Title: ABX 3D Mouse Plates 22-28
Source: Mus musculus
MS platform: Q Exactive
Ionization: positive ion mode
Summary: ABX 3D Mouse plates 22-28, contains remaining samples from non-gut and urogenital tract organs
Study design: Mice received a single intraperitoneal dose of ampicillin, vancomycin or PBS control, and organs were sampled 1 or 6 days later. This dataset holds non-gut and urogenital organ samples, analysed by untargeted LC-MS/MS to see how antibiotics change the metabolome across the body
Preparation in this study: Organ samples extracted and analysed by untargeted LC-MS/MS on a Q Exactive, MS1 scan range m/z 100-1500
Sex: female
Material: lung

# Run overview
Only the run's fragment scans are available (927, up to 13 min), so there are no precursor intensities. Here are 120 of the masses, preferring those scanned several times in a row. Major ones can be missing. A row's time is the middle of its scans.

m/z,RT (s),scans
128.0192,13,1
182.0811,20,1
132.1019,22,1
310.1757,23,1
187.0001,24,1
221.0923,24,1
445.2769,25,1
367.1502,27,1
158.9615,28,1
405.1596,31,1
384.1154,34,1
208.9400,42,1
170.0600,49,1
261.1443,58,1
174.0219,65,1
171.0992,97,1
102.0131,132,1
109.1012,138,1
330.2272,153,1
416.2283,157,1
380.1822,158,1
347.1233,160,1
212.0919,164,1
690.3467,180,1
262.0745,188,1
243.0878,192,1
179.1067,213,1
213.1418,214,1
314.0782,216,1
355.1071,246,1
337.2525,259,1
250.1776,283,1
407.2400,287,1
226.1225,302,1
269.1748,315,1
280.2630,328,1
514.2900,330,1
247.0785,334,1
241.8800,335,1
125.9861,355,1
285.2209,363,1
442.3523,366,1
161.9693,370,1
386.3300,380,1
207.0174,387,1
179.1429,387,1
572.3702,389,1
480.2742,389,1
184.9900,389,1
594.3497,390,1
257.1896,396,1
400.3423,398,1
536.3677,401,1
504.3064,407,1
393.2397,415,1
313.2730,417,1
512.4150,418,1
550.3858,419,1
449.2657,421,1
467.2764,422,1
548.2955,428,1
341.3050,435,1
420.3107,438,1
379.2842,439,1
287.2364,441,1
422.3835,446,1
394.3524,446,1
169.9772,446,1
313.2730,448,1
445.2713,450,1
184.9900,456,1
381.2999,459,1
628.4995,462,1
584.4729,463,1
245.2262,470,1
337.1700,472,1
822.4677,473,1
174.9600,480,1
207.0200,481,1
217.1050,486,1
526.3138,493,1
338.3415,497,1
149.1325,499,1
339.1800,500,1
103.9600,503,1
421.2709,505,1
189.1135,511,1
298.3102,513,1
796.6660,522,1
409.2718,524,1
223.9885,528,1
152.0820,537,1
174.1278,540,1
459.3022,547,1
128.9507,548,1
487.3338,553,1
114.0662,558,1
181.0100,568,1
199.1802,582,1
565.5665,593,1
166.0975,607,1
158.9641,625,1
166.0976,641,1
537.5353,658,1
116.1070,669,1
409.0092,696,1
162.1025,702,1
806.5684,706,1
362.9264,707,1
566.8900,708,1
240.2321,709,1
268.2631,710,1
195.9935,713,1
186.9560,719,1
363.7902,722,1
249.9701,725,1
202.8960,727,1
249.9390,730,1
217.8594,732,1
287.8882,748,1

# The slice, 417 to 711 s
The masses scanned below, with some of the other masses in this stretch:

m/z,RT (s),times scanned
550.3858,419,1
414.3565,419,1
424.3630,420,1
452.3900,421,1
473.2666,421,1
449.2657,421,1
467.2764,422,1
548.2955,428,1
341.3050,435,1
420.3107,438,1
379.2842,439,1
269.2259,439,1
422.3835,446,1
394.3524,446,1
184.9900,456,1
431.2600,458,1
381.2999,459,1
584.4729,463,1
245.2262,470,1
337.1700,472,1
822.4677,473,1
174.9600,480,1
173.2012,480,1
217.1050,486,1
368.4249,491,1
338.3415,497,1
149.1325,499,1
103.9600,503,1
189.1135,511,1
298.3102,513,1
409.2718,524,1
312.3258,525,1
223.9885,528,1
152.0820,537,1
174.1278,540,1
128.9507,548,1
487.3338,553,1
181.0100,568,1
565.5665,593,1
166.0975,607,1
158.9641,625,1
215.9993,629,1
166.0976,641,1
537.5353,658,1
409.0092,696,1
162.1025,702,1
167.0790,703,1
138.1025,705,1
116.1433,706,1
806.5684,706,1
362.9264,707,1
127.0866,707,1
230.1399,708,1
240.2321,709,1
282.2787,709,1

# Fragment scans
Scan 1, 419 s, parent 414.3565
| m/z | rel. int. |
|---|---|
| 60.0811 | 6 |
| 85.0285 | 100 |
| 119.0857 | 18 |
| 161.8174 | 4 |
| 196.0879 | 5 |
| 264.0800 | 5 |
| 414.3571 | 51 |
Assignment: Composition C24H48NO4+; not identified further. Estimated probability 1.00. Likely class: Fatty Acyls.
Peaks:
m/z 60.0811 C3H10N+
m/z 85.0285 C4H5O2+
m/z 119.0857 C9H11+
m/z 414.3571 precursor

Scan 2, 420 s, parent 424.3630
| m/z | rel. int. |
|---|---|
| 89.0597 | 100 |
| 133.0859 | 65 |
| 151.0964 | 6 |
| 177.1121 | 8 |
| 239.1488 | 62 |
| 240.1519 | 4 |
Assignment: [M+NH4]+ of C22H46O6; probably Laureth-5, CCCCCCCCCCCCOCCOCCOCCOCCOCCO or a near isomer. Estimated probability 0.78.
Peaks:
m/z 151.0964 C6H15O4+
m/z 239.1488 C10H23O6+ (loss of C12H27N)
Structure candidates for C22H46O6 [M+NH4]+, most likely first:
Laureth-5, CCCCCCCCCCCCOCCOCCOCCOCCOCCO, p=49%
CCCCCCCCCCC(C)OCCOCCOCCOCCOCCO, p=17%
CCCCCCCCCC(CC)OCCOCCOCCOCCOCCO, p=9%
CCCCCCCC(CCCC)OCCOCCOCCOCCOCCO, p=4%
none of these, p=21%

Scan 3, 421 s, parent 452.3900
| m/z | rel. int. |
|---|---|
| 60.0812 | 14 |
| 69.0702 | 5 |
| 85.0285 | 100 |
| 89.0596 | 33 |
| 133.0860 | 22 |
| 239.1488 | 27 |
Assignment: Small ions: 133.0860 C6H13O3+, 89.0596 C4H9O2+, 85.0285 C4H5O2+, 69.0702 C5H9+, 60.0812 C3H10N+.

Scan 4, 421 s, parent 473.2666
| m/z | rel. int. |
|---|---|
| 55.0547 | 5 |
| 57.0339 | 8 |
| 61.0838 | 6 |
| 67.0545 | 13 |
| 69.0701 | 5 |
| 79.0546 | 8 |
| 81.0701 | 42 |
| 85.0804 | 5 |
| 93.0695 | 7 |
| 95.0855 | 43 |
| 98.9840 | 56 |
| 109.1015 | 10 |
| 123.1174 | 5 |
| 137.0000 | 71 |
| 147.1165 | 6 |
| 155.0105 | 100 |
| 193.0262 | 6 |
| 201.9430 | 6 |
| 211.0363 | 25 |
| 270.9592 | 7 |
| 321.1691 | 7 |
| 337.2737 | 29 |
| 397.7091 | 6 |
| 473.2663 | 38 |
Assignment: Small ions: 147.1165 C11H15+, 123.1174 C9H15+, 109.1015 C8H13+, 95.0855 C7H11+, 93.0695 C7H9+, 81.0701 C6H9+, 79.0546 C6H7+, 69.0701 C5H9+, 67.0545 C5H7+, 57.0339 C3H5O+. Candidate ion formulas, none certain: C24H42O7P+ 0.22.

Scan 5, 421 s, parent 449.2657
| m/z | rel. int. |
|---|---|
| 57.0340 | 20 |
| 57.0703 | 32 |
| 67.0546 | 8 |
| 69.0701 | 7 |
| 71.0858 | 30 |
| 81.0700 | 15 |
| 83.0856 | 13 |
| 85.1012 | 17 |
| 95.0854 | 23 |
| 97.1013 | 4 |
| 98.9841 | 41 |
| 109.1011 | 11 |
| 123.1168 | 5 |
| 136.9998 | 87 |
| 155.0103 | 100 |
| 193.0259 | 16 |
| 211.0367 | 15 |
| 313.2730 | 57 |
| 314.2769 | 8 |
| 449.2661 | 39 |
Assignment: Ion formula probably C22H42O7P+. This ion alone may not settle the call. Estimated probability 0.51.
Peaks:
m/z 57.0340 C3H5O+
m/z 57.0703 C4H9+
m/z 67.0546 C5H7+
m/z 69.0701 C5H9+
m/z 71.0858 C5H11+
m/z 81.0700 C6H9+
m/z 83.0856 C6H11+
m/z 85.1012 C6H13+
m/z 95.0854 C7H11+
m/z 97.1013 C7H13+
m/z 98.9841 H4O4P+
m/z 109.1011 C8H13+
m/z 123.1168 C9H15+
m/z 136.9998 C3H6O4P+
m/z 155.0103 C3H8O5P+
m/z 193.0259 C6H10O5P+
m/z 211.0367 C6H12O6P+
m/z 313.2730 C19H37O3+ (loss of C3H5O4P)
m/z 449.2661 precursor

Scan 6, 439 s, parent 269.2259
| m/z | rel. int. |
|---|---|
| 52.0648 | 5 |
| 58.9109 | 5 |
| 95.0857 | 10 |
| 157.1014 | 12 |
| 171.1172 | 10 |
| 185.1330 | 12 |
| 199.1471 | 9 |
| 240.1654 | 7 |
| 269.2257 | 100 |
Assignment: Composition C20H29+; not identified further. Estimated probability 0.97.
Peaks:
m/z 95.0857 C7H11+ (loss of C13H18)
m/z 157.1014 C12H13+ (loss of C8H16)
m/z 171.1172 C13H15+ (loss of C7H14)
m/z 185.1330 C14H17+ (loss of C6H12)
m/z 269.2257 precursor

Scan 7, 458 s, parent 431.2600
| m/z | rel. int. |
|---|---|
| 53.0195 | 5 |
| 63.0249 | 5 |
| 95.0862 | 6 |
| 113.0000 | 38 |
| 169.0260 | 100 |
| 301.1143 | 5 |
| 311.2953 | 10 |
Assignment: Small ions: 95.0862 C7H11+. Candidate ion formulas, none certain: C24H40NaO3S+ 0.08.

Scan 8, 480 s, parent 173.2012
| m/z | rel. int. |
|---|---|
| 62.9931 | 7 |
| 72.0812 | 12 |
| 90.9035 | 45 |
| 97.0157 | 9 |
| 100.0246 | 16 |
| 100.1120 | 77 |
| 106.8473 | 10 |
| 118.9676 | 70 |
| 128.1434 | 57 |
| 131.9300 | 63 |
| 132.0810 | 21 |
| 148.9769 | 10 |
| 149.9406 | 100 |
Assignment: Ion formula probably C10H25N2+. Some main peaks are unassigned, so the spectrum may be mixed.

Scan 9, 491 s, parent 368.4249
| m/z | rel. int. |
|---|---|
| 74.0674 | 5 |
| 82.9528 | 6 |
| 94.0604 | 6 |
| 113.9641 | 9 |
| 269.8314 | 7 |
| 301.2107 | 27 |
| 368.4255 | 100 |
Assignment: Ion formula probably C25H54N+.

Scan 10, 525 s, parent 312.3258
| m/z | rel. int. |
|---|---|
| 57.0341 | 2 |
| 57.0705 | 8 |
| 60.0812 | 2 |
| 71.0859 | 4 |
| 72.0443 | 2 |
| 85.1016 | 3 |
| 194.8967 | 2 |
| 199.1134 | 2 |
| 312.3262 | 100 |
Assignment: Likely formula C20H41NO ([M+H]+, ion C20H42NO+). Estimated probability 0.93.
Peaks:
m/z 57.0341 C3H5O+
m/z 57.0705 C4H9+
m/z 60.0812 C3H10N+
m/z 71.0859 C5H11+
m/z 72.0443 C3H6NO+
m/z 85.1016 C6H13+
m/z 312.3262 precursor

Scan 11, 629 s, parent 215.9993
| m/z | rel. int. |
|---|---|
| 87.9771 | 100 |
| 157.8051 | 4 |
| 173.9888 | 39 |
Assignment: Reads as inorganic or metal-containing ion. Estimated probability 0.65.

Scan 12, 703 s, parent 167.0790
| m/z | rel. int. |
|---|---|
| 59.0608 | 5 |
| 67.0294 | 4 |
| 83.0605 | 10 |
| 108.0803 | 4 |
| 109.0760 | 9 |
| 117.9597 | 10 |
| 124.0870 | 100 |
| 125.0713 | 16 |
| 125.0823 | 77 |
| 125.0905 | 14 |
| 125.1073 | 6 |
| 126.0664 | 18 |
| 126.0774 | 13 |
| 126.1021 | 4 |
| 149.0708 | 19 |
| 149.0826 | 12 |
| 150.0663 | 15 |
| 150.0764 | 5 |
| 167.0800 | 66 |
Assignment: Small ions: 126.0664 C5H8N3O+, 125.0823 C5H9N4+, 125.0713 C6H9N2O+, 83.0605 C4H7N2+.

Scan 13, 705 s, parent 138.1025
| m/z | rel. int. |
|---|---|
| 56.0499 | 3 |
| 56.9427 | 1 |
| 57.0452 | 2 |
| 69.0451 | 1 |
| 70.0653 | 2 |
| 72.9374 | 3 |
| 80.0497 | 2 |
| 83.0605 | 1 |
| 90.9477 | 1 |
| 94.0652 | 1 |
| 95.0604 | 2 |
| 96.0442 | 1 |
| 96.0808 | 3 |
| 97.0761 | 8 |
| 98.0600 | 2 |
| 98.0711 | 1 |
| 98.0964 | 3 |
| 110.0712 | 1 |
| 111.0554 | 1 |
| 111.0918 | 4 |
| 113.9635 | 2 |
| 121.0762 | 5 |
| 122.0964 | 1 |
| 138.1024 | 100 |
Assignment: Composition C7H12N3+; not identified further. Estimated probability 1.00.
Peaks:
m/z 56.0499 C3H6N+ (loss of C4H6N2)
m/z 57.0452 C2H5N2+ (loss of C5H7N)
m/z 69.0451 C3H5N2+ (loss of C4H7N)
m/z 70.0653 C4H8N+ (loss of C3H4N2)
m/z 80.0497 C5H6N+ (loss of C2H6N2)
m/z 83.0605 C4H7N2+ (loss of C3H5N)
m/z 94.0652 C6H8N+ (loss of CH4N2)
m/z 95.0604 C5H7N2+ (loss of C2H5N)
m/z 96.0808 C6H10N+ (loss of CH2N2)
m/z 97.0761 C5H9N2+ (loss of C2H3N)
m/z 98.0711 C4H8N3+ (loss of C3H4)
m/z 98.0964 C6H12N+ (loss of CN2)
m/z 110.0712 C5H8N3+ (loss of C2H4)
m/z 111.0918 C6H11N2+ (loss of HCN)
m/z 121.0762 C7H9N2+ (loss of NH3)
m/z 138.1024 precursor

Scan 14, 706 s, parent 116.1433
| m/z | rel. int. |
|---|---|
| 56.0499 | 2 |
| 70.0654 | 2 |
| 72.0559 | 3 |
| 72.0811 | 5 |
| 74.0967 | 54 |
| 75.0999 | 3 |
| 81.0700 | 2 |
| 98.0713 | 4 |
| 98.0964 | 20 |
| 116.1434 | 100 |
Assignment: Likely formula C7H17N ([M+H]+, ion C7H18N+). Estimated probability 0.97.
Peaks:
m/z 72.0811 C4H10N+ (loss of C3H8)
m/z 74.0967 C4H12N+ (loss of C3H6)
m/z 116.1434 precursor
Structure candidates for C7H17N [M+H]+, most likely first:
N,N-diethylpropan-2-amine, CCN(CC)C(C)C, p=10%
CCCN(CC)CC, p=6%
none of these, p=84%

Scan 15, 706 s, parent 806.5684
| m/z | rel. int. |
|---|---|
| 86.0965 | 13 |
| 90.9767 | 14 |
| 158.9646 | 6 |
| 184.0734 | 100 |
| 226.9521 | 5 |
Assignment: [M+H]+ of PC 38:6, C46H80NO8P (rule-based lipid annotation). Only the total of carbons and double bonds is known.
Peaks:
m/z 86.0965 C5H12N+
m/z 184.0734 C5H15NO4P+

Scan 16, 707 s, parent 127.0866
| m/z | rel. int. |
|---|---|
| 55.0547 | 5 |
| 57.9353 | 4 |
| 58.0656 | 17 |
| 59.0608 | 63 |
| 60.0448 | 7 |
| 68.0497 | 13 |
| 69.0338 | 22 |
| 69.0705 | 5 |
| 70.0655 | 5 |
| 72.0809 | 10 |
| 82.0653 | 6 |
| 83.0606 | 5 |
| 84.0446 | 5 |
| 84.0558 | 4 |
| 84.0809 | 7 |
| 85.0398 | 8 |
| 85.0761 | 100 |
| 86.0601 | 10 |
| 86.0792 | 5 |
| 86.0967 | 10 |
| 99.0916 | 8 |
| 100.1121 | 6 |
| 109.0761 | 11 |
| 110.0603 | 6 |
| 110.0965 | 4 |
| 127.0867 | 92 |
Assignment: Composition C6H11N2O+; not identified further. Estimated probability 1.00.
Peaks:
m/z 55.0547 C4H7+ (loss of C2H4N2O)
m/z 58.0656 C3H8N+ (loss of C3H3NO)
m/z 59.0608 C2H7N2+ (loss of C4H4O)
m/z 60.0448 C2H6NO+ (loss of C4H5N)
m/z 68.0497 C4H6N+ (loss of C2H5NO)
m/z 69.0338 C4H5O+ (loss of C2H6N2)
m/z 69.0705 C5H9+ (loss of CH2N2O)
m/z 70.0655 C4H8N+ (loss of C2H3NO)
m/z 72.0809 C4H10N+ (loss of C2HNO)
m/z 82.0653 C5H8N+ (loss of CH3NO)
m/z 83.0606 C4H7N2+ (loss of C2H4O)
m/z 84.0446 C4H6NO+ (loss of C2H5N)
m/z 84.0809 C5H10N+ (loss of HNCO)
m/z 85.0398 C3H5N2O+ (loss of C3H6)
m/z 85.0761 C4H9N2+ (loss of C2H2O)
m/z 86.0601 C4H8NO+ (loss of C2H3N)
m/z 99.0916 C5H11N2+ (loss of CO)
m/z 109.0761 C6H9N2+ (loss of H2O)
m/z 110.0603 C6H8NO+ (loss of NH3)
m/z 127.0867 precursor

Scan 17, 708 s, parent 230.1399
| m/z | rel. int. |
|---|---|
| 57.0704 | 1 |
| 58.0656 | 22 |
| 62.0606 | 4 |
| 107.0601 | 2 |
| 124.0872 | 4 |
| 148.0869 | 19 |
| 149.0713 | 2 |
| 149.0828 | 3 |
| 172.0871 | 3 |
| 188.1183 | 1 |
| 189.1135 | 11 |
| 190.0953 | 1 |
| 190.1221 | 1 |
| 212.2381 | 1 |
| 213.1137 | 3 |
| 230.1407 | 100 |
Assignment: Composition C12H16N5+; not identified further. Estimated probability 1.00.
Peaks:
m/z 57.0704 C4H9+ (loss of C8H7N5)
m/z 58.0656 C3H8N+ (loss of C9H8N4)
m/z 107.0601 C6H7N2+ (loss of C6H9N3)
m/z 124.0872 C6H10N3+ (loss of C6H6N2)
m/z 148.0869 C8H10N3+ (loss of C4H6N2)
m/z 149.0828 C7H9N4+ (loss of C5H7N)
m/z 172.0871 C10H10N3+ (loss of C2H6N2)
m/z 188.1183 C11H14N3+ (loss of CH2N2)
m/z 189.1135 C10H13N4+ (loss of C2H3N)
m/z 213.1137 C12H13N4+ (loss of NH3)
m/z 230.1407 precursor

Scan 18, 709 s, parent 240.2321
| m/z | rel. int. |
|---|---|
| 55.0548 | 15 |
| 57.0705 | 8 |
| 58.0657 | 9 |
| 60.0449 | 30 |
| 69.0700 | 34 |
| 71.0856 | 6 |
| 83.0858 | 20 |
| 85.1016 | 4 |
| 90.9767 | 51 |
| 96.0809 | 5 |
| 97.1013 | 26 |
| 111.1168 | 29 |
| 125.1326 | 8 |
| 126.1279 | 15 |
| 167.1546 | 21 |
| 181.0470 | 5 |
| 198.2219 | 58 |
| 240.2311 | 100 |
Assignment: Composition C15H30NO+; not identified further. Estimated probability 1.00.
Peaks:
m/z 55.0548 C4H7+ (loss of C11H23NO)
m/z 57.0705 C4H9+ (loss of C11H21NO)
m/z 58.0657 C3H8N+ (loss of C12H22O)
m/z 60.0449 C2H6NO+ (loss of C13H24)
m/z 69.0700 C5H9+ (loss of C10H21NO)
m/z 71.0856 C5H11+ (loss of C10H19NO)
m/z 83.0858 C6H11+ (loss of C9H19NO)
m/z 85.1016 C6H13+ (loss of C9H17NO)
m/z 96.0809 C6H10N+ (loss of C9H20O)
m/z 97.1013 C7H13+ (loss of C8H17NO)
m/z 111.1168 C8H15+ (loss of C7H15NO)
m/z 125.1326 C9H17+ (loss of C6H13NO)
m/z 126.1279 C8H16N+ (loss of C7H14O)
m/z 198.2219 C13H28N+ (loss of C2H2O)
m/z 240.2311 precursor

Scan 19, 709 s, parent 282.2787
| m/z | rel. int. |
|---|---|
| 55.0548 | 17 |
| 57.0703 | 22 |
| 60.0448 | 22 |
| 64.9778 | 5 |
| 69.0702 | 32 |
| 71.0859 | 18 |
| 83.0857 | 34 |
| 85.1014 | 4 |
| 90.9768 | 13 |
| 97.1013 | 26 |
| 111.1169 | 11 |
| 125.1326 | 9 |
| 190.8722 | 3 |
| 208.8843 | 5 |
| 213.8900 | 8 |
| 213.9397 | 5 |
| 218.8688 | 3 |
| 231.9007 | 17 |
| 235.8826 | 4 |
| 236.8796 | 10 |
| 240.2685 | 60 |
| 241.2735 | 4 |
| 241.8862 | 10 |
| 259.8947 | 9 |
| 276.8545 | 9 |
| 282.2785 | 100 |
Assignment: Composition C18H36NO+; not identified further. Estimated probability 1.00.
Peaks:
m/z 55.0548 C4H7+
m/z 57.0703 C4H9+
m/z 60.0448 C2H6NO+
m/z 69.0702 C5H9+
m/z 71.0859 C5H11+
m/z 83.0857 C6H11+ (loss of C12H25NO)
m/z 85.1014 C6H13+ (loss of C12H23NO)
m/z 97.1013 C7H13+ (loss of C11H23NO)
m/z 111.1169 C8H15+ (loss of C10H21NO)
m/z 125.1326 C9H17+ (loss of C9H19NO)
m/z 240.2685 C16H34N+ (loss of C2H2O)
m/z 282.2785 precursor
Structure candidates, most likely first:
CCCCCCC=CCCCCCCCCNC(C)=O as [M+H]+ (in silico), p=9%
N-[(2S,3R)-3-hydroxyhexadecan-2-yl]acetamide, CCCCCCCCCCCCCC(O)C(C)NC(C)=O as [M+H-H2O]+, p=3%
none of these, p=88%

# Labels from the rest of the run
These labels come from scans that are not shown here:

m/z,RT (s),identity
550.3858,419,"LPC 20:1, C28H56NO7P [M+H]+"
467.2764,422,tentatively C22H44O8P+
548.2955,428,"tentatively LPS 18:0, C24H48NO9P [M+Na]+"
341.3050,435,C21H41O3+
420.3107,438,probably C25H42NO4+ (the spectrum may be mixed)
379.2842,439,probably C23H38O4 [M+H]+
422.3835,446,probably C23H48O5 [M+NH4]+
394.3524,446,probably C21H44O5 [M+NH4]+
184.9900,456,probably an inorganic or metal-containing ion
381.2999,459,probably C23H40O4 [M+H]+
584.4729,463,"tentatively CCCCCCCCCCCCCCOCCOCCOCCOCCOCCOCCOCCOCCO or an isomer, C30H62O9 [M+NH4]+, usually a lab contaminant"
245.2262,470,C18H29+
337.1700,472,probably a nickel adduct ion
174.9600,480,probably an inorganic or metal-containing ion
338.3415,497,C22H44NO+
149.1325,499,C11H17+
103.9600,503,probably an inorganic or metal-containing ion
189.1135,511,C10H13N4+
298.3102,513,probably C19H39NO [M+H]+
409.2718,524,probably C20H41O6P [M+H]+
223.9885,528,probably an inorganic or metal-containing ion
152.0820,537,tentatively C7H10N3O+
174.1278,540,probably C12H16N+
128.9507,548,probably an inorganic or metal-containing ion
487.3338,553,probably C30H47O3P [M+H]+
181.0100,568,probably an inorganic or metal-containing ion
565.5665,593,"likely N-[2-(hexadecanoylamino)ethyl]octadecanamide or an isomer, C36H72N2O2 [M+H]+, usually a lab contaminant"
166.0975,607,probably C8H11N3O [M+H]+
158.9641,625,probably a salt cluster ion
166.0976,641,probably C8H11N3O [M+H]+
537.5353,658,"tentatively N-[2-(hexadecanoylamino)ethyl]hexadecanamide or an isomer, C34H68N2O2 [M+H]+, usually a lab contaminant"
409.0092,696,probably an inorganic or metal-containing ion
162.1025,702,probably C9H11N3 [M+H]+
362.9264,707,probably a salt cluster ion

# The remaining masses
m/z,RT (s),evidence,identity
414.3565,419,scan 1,C24H48NO4+
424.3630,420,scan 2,"likely Laureth-5 or an isomer, C22H46O6 [M+NH4]+, usually a lab contaminant"
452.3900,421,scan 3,unlabelled
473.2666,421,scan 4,unlabelled
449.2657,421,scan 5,tentatively C22H42O7P+
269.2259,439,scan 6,C20H29+
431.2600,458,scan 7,unlabelled
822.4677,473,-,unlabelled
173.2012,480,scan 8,tentatively C10H25N2+ (the spectrum may be mixed)
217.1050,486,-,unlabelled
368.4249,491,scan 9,tentatively C25H54N+
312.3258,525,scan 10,probably C20H41NO [M+H]+
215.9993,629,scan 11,probably an inorganic or metal-containing ion
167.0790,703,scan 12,unlabelled
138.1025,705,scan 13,C7H12N3+
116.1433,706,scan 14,probably C7H17N [M+H]+
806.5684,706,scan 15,"PC 38:6, C46H80NO8P [M+H]+"
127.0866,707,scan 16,C6H11N2O+
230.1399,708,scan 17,C12H16N5+
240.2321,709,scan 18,C15H30NO+
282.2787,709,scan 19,C18H36NO+